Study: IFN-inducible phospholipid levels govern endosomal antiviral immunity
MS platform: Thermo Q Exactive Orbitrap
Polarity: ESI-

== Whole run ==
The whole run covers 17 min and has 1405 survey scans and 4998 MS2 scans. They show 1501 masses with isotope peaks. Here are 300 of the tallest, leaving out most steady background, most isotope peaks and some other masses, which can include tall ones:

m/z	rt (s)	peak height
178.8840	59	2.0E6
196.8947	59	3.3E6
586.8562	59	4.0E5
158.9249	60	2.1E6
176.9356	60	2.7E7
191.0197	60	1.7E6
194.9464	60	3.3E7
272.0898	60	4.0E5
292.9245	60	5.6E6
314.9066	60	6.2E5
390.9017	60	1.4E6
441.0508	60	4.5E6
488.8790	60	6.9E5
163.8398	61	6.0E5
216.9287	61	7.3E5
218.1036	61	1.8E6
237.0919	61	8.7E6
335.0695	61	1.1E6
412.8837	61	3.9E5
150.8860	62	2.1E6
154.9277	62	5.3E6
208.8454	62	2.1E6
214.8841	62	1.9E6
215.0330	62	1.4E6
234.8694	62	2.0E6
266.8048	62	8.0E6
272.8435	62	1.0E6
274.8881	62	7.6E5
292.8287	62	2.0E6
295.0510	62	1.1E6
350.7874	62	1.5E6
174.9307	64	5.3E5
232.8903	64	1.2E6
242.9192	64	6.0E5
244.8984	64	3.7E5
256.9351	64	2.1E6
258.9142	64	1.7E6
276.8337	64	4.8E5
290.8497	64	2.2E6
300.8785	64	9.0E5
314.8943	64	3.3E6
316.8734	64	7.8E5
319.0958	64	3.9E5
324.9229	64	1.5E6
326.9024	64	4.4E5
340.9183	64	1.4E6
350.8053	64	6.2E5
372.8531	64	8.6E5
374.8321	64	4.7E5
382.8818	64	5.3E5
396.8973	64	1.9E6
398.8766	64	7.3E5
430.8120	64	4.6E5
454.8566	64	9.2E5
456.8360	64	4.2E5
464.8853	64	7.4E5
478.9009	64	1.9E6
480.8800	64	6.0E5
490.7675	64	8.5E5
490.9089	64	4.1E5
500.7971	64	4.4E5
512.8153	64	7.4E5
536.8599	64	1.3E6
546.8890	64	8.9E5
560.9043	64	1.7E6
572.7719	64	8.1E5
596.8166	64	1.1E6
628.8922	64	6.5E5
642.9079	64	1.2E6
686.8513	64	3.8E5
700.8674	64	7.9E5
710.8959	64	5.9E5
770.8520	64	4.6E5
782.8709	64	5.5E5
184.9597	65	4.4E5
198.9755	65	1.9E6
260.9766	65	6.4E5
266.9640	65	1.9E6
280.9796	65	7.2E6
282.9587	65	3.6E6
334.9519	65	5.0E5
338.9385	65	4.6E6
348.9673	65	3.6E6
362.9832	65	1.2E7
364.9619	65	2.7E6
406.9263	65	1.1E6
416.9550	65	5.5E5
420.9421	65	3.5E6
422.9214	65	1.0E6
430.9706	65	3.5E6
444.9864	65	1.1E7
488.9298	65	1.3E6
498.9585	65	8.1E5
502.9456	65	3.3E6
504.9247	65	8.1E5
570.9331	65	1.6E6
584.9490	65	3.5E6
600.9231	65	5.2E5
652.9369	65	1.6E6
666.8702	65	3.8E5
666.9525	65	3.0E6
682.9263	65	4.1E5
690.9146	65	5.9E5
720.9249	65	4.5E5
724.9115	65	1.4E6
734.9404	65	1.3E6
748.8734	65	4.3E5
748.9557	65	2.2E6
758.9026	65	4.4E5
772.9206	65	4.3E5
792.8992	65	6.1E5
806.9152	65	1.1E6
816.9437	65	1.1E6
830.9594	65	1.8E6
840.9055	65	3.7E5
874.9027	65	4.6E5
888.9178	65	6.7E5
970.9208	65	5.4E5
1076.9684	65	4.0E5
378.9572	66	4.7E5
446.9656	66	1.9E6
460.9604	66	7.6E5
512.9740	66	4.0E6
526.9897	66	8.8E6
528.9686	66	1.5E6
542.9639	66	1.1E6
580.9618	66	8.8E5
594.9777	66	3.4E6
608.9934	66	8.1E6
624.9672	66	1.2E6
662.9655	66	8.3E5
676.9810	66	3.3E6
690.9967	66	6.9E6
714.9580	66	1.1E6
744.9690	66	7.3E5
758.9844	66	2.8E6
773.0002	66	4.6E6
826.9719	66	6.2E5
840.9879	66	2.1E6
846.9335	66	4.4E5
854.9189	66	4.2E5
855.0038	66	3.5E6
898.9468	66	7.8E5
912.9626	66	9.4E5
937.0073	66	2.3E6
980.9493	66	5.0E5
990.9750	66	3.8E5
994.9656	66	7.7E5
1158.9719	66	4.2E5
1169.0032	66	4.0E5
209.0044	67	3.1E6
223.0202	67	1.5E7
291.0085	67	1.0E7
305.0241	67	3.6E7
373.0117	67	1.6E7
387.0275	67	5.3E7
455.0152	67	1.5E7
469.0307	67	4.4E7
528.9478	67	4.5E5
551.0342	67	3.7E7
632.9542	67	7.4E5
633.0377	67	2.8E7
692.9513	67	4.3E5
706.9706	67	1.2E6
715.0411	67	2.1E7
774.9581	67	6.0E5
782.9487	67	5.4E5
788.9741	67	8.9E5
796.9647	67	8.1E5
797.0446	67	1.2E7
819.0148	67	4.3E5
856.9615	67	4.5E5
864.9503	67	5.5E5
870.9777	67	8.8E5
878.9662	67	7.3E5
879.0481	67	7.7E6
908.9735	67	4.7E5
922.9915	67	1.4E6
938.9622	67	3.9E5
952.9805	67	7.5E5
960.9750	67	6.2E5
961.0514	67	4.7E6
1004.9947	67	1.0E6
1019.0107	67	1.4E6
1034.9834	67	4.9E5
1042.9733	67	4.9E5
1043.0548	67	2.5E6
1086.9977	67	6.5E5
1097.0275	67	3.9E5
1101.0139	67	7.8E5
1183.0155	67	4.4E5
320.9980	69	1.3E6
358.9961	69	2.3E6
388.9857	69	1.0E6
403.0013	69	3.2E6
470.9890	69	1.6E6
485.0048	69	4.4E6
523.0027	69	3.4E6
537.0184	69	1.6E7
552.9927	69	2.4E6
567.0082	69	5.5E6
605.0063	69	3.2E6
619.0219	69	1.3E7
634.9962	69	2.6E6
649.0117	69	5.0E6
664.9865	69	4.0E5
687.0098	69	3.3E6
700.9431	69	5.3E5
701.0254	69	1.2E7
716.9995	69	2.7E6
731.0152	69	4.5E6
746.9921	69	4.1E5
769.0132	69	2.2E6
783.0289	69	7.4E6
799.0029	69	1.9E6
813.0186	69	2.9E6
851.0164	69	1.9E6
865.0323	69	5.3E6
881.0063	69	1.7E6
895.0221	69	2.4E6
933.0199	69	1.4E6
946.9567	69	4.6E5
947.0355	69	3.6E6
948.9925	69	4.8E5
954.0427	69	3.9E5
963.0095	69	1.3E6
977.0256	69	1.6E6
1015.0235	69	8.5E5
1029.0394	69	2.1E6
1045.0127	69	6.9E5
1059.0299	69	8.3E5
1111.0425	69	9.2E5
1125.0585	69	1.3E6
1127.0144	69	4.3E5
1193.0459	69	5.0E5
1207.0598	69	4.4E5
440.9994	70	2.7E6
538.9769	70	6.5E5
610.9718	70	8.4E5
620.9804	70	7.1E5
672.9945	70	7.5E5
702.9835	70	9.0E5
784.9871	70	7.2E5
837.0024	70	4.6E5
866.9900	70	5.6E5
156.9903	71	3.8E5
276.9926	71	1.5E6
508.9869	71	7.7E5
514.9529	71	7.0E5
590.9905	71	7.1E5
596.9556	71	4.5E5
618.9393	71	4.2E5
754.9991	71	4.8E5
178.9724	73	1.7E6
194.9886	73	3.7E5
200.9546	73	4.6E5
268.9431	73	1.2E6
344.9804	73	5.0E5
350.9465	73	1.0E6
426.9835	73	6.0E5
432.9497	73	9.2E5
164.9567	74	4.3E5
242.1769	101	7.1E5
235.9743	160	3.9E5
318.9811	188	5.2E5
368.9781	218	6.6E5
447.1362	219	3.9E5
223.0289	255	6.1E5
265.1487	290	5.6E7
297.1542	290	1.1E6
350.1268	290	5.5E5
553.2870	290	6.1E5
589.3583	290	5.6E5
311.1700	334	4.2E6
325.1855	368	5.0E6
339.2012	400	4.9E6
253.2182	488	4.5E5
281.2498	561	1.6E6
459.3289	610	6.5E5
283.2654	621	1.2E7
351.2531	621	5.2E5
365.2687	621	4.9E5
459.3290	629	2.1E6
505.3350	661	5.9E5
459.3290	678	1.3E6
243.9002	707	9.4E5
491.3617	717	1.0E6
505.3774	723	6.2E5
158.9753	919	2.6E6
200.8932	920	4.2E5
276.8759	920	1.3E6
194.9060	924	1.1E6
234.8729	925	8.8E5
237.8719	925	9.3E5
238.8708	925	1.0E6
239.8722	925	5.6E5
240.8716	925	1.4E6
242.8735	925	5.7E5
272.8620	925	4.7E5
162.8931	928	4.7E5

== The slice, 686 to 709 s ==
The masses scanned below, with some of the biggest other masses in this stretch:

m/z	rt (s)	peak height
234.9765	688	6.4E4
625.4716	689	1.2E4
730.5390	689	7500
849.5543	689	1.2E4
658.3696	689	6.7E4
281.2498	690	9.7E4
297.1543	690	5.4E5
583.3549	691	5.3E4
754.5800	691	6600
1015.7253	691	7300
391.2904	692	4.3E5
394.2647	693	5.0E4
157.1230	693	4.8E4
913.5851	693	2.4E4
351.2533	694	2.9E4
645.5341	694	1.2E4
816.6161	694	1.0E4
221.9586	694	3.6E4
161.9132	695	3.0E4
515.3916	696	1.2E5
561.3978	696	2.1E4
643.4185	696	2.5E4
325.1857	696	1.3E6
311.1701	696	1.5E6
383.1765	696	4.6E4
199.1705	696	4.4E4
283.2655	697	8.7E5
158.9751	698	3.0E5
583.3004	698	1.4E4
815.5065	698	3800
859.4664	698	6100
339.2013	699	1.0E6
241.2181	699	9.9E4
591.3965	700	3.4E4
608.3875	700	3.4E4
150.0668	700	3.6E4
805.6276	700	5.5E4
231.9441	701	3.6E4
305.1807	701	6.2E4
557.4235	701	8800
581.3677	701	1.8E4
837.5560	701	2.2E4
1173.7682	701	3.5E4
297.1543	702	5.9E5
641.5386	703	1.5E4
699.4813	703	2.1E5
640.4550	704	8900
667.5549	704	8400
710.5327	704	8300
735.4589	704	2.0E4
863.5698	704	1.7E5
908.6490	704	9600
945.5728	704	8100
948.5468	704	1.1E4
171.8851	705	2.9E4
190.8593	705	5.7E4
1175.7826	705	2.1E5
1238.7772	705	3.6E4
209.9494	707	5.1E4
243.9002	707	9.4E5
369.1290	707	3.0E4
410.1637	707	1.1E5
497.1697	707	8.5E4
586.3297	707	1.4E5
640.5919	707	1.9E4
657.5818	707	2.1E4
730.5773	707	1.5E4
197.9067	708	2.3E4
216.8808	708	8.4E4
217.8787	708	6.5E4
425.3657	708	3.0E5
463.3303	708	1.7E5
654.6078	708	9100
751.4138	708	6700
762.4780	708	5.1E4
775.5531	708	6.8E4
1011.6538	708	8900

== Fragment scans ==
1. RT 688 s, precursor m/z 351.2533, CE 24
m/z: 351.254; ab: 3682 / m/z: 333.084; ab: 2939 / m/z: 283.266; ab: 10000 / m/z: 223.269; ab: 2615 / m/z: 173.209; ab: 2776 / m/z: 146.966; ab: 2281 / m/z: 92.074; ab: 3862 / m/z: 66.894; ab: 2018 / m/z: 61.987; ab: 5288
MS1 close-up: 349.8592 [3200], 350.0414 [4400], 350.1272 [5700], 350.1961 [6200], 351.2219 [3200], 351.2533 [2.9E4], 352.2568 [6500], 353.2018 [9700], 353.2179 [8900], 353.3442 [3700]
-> Ion formula probably C19H36NaO4-. Another ion of the same compound would help confirm this. Some main peaks are unassigned, so the spectrum may be mixed.

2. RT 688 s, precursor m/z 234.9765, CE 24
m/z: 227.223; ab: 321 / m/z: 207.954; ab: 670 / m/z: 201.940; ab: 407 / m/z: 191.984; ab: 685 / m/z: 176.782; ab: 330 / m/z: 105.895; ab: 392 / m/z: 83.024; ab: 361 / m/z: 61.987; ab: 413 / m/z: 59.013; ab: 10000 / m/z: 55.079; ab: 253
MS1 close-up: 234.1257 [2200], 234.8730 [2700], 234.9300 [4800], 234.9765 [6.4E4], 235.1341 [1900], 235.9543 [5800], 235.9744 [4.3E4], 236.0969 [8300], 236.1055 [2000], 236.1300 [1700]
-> Candidate ion formulas, none certain: C6H4ClN2O6- 0.64; C4H9ClO7P- 0.12.

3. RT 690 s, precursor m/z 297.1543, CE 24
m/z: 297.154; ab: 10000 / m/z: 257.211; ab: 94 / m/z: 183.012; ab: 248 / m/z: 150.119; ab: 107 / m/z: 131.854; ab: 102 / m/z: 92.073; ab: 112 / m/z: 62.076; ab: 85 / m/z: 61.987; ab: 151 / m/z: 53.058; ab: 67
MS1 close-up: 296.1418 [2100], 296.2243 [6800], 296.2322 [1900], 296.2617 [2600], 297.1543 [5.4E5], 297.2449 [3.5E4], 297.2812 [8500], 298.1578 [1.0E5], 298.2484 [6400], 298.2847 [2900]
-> Composition C16H25O3S-; not identified further.

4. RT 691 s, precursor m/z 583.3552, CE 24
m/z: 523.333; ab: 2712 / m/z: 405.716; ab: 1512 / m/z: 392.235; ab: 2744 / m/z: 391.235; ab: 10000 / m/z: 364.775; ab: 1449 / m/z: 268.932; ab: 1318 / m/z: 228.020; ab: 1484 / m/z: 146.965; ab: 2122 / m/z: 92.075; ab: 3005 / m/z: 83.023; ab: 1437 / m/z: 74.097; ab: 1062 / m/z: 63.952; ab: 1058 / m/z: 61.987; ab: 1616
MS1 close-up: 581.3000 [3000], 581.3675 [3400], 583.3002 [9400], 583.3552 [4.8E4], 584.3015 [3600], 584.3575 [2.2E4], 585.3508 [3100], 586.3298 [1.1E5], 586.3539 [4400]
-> Losses from the precursor: C2H4O2 to 523.333.

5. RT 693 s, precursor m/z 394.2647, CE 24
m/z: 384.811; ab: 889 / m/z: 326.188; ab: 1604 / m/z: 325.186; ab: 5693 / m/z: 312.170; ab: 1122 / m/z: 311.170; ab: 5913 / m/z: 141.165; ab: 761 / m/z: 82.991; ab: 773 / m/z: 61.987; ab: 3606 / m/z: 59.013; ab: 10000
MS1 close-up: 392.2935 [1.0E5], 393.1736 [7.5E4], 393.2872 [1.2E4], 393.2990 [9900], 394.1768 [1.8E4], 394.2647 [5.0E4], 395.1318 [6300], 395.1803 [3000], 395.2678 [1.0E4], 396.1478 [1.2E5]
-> Unknown.

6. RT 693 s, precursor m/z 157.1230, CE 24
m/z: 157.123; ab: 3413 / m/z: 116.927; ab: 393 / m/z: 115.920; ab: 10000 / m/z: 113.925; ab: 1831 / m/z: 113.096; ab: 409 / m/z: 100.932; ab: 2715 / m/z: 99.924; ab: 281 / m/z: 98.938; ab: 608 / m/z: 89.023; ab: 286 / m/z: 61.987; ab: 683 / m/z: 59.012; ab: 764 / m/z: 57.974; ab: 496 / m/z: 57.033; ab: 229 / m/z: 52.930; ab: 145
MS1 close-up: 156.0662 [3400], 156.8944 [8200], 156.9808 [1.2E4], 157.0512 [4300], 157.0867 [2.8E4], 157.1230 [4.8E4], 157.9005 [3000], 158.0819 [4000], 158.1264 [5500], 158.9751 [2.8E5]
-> Ion formula probably C9H17O2-. Some main peaks are unassigned, so the spectrum may be mixed. The spectrum may be mixed.

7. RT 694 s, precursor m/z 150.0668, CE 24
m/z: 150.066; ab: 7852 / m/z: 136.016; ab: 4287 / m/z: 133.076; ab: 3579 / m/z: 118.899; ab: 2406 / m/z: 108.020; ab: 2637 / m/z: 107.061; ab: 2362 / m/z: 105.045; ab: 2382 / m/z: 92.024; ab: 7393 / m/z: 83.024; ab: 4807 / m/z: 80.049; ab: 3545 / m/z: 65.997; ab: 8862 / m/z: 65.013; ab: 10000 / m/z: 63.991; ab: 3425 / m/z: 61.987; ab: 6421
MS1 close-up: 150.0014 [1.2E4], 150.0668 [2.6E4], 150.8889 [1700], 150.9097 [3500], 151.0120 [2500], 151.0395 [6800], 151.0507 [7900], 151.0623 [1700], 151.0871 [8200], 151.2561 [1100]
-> Losses from the precursor: C3H6 to 108.020, HNCO to 107.061, CH3NO to 105.045.

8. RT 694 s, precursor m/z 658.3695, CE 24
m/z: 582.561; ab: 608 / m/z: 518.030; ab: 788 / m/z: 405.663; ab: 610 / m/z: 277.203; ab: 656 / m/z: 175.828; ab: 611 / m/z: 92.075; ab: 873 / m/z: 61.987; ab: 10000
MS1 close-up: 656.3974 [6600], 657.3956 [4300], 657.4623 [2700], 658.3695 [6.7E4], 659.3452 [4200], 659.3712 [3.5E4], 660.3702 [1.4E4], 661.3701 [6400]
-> Candidate ion formulas, none certain: C33H57NO10P- 0.31.

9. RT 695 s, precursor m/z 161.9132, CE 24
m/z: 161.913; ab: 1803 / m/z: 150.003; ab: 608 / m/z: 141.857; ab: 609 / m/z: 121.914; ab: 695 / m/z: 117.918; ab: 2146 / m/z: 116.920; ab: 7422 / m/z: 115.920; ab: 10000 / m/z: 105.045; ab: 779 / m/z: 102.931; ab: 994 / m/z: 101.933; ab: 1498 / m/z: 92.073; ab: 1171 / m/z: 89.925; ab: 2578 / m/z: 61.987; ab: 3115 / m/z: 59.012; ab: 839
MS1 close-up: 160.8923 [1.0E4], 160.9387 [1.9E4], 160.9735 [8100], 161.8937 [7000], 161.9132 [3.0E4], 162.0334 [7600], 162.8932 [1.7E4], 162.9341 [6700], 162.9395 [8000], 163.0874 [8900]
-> Reads as inorganic or metal-containing ion. The spectrum may be mixed.

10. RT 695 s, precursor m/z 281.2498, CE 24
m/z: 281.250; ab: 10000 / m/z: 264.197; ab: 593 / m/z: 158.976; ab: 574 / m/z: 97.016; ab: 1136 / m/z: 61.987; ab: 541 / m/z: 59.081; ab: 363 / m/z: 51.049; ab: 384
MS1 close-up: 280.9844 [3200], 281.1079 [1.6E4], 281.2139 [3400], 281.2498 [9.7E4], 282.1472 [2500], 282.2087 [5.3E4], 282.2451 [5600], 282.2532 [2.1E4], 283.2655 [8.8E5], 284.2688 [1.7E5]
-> Ion formula probably C18H33O2-.

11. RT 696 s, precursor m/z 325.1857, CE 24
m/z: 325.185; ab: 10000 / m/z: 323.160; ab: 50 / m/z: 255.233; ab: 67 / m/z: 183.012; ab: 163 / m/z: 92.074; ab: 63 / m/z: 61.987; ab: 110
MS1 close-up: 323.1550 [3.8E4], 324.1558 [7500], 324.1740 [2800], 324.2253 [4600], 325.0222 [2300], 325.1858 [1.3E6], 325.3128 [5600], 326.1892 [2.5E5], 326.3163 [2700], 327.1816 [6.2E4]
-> Composition C18H29O3S-; not identified further.

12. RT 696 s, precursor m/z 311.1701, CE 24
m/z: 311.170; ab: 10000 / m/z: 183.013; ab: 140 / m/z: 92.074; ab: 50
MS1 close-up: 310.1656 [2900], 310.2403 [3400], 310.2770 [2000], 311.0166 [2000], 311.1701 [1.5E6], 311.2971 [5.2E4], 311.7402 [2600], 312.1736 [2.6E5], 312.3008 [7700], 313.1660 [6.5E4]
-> Likely formula C17H28O3S ([M-H]-, ion C17H27O3S-). Class: Benzene and substituted derivatives. A better scan would help confirm this.
Assigned peaks: 311.170: C17H27O3S- precursor | 183.013: C8H7O3S-

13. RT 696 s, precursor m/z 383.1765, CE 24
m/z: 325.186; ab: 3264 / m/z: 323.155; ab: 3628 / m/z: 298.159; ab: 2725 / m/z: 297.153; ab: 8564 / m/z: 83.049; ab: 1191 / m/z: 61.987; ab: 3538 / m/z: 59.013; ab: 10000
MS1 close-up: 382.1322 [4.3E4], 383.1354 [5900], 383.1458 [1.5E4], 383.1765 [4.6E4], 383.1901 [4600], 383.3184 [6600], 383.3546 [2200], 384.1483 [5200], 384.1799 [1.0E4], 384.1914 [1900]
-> Losses from the precursor: C2H4O2 to 323.155. Candidate ion formulas, none certain: C25H23N2O2- 0.36.

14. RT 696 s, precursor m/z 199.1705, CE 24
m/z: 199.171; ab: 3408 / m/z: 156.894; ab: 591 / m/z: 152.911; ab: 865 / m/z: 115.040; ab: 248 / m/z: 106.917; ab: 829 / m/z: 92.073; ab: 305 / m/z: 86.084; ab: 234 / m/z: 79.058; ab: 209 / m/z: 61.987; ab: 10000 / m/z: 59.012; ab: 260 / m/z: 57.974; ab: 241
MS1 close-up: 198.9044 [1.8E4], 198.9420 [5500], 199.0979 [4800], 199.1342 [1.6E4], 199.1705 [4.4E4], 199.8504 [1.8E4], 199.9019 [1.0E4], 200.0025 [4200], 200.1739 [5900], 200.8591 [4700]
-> Reads as inorganic or metal-containing ion. The spectrum may be mixed.

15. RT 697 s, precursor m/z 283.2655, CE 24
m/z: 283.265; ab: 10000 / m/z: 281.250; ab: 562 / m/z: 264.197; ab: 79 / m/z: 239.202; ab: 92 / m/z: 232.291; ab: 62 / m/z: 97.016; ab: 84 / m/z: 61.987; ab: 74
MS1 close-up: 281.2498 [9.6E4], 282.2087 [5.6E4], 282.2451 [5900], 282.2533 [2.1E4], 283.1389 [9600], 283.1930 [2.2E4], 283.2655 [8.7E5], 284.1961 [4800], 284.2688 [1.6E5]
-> Composition C18H35O2-; not identified further. Possibly formed in the source.

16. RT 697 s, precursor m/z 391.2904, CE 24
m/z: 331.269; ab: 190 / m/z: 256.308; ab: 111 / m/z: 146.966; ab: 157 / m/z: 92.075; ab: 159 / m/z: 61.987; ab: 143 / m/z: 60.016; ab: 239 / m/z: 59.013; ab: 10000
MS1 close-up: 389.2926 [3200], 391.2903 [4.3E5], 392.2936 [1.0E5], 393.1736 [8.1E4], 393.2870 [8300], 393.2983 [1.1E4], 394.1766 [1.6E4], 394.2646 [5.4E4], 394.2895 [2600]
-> Candidate ion formulas, none certain: C21H43O4S- 0.14.

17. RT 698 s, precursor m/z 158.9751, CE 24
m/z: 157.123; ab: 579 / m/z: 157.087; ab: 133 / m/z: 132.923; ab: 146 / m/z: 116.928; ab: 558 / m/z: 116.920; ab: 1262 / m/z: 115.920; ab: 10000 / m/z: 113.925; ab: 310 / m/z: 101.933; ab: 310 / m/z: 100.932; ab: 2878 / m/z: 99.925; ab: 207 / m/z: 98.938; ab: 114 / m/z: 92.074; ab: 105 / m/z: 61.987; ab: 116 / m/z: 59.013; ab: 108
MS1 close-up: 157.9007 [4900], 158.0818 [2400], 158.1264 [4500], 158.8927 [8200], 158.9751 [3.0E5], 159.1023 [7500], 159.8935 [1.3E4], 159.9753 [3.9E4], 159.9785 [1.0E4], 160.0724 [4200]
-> Reads as inorganic or metal-containing ion.

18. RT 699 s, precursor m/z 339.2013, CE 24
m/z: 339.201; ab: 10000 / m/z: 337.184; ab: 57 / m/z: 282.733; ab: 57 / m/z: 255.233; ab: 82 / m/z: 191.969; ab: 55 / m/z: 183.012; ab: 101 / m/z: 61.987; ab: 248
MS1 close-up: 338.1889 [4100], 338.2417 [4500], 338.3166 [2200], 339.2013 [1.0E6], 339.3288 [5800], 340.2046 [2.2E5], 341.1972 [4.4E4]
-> Ion formula probably C19H31O3S-.

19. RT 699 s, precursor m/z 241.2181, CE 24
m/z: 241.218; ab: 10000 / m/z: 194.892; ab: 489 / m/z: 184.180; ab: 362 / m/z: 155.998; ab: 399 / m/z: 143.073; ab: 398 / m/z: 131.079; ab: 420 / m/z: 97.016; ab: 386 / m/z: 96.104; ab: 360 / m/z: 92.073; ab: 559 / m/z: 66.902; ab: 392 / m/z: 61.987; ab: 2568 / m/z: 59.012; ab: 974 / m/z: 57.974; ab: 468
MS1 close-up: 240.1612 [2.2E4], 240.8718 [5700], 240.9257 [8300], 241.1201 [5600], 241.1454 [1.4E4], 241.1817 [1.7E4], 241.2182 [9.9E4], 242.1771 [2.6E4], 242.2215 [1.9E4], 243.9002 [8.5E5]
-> Not annotated.

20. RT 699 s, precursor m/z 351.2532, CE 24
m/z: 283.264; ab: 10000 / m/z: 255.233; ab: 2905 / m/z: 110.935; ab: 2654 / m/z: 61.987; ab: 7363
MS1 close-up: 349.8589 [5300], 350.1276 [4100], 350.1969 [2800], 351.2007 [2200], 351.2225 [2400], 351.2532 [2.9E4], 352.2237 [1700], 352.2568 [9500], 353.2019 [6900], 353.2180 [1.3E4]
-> Ion formula probably C19H36NaO4-. Another ion of the same compound would help confirm this.
Assigned peaks: 283.264: C18H35O2- | 255.233: C16H31O2-

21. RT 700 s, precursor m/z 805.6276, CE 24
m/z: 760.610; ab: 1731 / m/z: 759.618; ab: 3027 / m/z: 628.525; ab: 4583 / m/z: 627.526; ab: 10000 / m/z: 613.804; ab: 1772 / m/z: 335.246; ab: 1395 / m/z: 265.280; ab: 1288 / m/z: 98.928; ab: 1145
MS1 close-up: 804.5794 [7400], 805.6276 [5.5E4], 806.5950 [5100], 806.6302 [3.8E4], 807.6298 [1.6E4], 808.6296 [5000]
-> Losses from the precursor: CH3NO to 760.610, CH2O2 to 759.618.

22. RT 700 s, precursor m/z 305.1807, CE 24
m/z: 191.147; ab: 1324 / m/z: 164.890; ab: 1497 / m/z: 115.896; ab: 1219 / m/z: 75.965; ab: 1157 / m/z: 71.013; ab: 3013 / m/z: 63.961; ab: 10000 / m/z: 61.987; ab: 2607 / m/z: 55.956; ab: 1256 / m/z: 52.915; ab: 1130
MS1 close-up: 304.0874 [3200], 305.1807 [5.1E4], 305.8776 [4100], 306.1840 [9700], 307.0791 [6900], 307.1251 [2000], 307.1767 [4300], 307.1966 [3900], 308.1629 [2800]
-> Candidate ion formulas, none certain: C15H29O4S- 0.33.

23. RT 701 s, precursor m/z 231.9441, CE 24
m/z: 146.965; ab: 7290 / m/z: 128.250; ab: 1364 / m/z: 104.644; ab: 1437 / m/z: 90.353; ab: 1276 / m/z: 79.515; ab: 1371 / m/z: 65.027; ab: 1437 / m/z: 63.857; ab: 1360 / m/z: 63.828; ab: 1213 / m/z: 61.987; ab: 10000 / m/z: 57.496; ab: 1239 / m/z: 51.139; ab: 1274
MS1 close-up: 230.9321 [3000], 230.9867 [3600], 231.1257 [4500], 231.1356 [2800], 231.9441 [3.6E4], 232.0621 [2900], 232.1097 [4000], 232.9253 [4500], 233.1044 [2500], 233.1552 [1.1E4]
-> Reads as inorganic or metal-containing ion. A better scan would help confirm this.

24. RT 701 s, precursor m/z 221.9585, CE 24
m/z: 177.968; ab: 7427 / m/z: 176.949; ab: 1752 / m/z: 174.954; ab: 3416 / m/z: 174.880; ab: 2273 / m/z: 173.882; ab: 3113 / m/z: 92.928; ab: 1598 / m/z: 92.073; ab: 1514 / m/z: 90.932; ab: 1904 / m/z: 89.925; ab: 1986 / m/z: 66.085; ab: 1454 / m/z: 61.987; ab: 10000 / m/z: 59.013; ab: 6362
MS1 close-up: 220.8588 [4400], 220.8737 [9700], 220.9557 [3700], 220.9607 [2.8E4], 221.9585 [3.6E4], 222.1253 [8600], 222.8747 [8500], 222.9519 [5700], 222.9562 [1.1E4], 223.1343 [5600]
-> Reads as inorganic or metal-containing ion.

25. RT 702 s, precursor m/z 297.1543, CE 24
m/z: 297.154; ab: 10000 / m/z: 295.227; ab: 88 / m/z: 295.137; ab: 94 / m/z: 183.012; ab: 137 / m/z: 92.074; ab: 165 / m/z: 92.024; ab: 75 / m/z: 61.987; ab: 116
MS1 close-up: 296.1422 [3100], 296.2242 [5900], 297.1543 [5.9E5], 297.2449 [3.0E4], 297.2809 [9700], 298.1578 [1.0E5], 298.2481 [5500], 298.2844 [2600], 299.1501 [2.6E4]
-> Composition C16H25O3S-; not identified further. A better scan would help confirm this.

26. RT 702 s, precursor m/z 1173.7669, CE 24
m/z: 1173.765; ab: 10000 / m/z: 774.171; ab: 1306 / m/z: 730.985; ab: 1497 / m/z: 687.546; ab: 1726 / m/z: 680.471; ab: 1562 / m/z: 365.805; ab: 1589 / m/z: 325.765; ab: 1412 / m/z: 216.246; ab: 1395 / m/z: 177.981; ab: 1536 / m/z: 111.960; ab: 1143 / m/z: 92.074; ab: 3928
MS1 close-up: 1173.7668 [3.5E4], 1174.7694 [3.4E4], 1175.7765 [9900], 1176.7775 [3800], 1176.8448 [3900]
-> Ion formula probably C61H109N2O19-. Another ion of the same compound would help confirm this. Some main peaks are unassigned, so the spectrum may be mixed.

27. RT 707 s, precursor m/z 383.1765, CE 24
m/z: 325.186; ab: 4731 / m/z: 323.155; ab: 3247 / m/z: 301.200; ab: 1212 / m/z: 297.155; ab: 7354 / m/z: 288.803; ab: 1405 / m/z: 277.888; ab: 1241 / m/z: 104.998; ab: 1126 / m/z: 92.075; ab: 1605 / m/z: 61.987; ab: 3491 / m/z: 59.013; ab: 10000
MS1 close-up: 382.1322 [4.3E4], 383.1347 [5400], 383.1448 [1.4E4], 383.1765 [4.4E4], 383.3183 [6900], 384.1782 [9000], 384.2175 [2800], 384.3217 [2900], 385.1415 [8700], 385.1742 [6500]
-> Losses from the precursor: C2H4O2 to 323.155. Candidate ion formulas, none certain: C25H23N2O2- 0.38; C22H24FN2O3- 0.14.

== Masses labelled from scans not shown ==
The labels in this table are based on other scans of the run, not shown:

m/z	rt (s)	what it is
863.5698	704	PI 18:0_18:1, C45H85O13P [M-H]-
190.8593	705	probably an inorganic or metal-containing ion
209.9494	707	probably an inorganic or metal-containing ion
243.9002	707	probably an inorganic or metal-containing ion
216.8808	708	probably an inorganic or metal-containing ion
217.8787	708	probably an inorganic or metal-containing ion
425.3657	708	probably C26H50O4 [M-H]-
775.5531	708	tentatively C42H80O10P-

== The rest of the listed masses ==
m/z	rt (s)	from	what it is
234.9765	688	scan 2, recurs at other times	not assigned (perhaps background, or a peak's tail)
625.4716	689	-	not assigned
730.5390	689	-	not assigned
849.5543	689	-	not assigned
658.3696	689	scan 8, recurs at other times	not assigned (perhaps background, or a peak's tail)
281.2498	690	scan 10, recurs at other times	tentatively C18H33O2- (perhaps background, or a peak's tail)
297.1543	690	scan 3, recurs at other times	probably C16H25O3S- (perhaps background, or a peak's tail)
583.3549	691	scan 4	not assigned
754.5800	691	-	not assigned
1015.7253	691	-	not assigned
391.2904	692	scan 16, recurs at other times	not assigned (perhaps background, or a peak's tail)
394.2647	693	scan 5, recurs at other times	not assigned (perhaps background, or a peak's tail)
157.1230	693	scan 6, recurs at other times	tentatively C9H17O2- (the spectrum may be mixed) (perhaps background, or a peak's tail)
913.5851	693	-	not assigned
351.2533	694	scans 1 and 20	tentatively C19H36NaO4- (the spectrum may be mixed)
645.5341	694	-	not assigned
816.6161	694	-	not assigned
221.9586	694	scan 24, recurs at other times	probably an inorganic or metal-containing ion (perhaps background, or a peak's tail)
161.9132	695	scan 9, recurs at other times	probably an inorganic or metal-containing ion (perhaps background, or a peak's tail)
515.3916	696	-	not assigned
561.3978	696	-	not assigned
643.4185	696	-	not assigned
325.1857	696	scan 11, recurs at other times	probably C18H29O3S- (perhaps background, or a peak's tail)
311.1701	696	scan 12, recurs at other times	probably C17H28O3S [M-H]- (perhaps background, or a peak's tail)
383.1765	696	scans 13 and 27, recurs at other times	not assigned (perhaps background, or a peak's tail)
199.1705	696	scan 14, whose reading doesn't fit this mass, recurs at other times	not assigned (perhaps background, or a peak's tail)
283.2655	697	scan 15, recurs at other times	probably C18H35O2- (perhaps background, or a peak's tail)
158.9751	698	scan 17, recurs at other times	probably an inorganic or metal-containing ion (perhaps background, or a peak's tail)
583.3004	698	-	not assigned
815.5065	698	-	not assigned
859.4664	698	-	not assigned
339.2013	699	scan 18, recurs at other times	tentatively C19H31O3S- (perhaps background, or a peak's tail)
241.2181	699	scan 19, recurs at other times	not assigned (perhaps background, or a peak's tail)
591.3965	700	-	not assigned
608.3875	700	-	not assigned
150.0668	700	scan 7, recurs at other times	not assigned (perhaps background, or a peak's tail)
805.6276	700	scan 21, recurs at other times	not assigned (perhaps background, or a peak's tail)
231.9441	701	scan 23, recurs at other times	probably an inorganic or metal-containing ion (perhaps background, or a peak's tail)
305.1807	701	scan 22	not assigned
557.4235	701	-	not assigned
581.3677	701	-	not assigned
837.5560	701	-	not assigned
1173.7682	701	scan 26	tentatively C61H109N2O19- (the spectrum may be mixed)
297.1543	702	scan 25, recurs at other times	probably C16H25O3S- (perhaps background, or a peak's tail)
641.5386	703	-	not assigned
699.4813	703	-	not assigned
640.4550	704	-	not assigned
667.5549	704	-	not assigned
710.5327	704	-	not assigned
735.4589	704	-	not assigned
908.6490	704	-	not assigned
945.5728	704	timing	probably [M-H+CH3COONa]- of the molecule that gives 863.5698 (PI 18:0_18:1)
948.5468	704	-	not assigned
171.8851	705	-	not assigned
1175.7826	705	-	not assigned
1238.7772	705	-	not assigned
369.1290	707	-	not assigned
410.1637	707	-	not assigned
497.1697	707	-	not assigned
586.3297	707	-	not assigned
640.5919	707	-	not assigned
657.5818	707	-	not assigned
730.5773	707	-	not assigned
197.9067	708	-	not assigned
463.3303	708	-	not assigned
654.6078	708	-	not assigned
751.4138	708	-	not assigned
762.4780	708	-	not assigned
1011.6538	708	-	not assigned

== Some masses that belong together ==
- At 704 s, 2 masses probably come from one molecule, PI 18:0_18:1 (C45H85O13P): 863.5698 [M-H]- and 945.5728 [M-H+CH3COONa]-.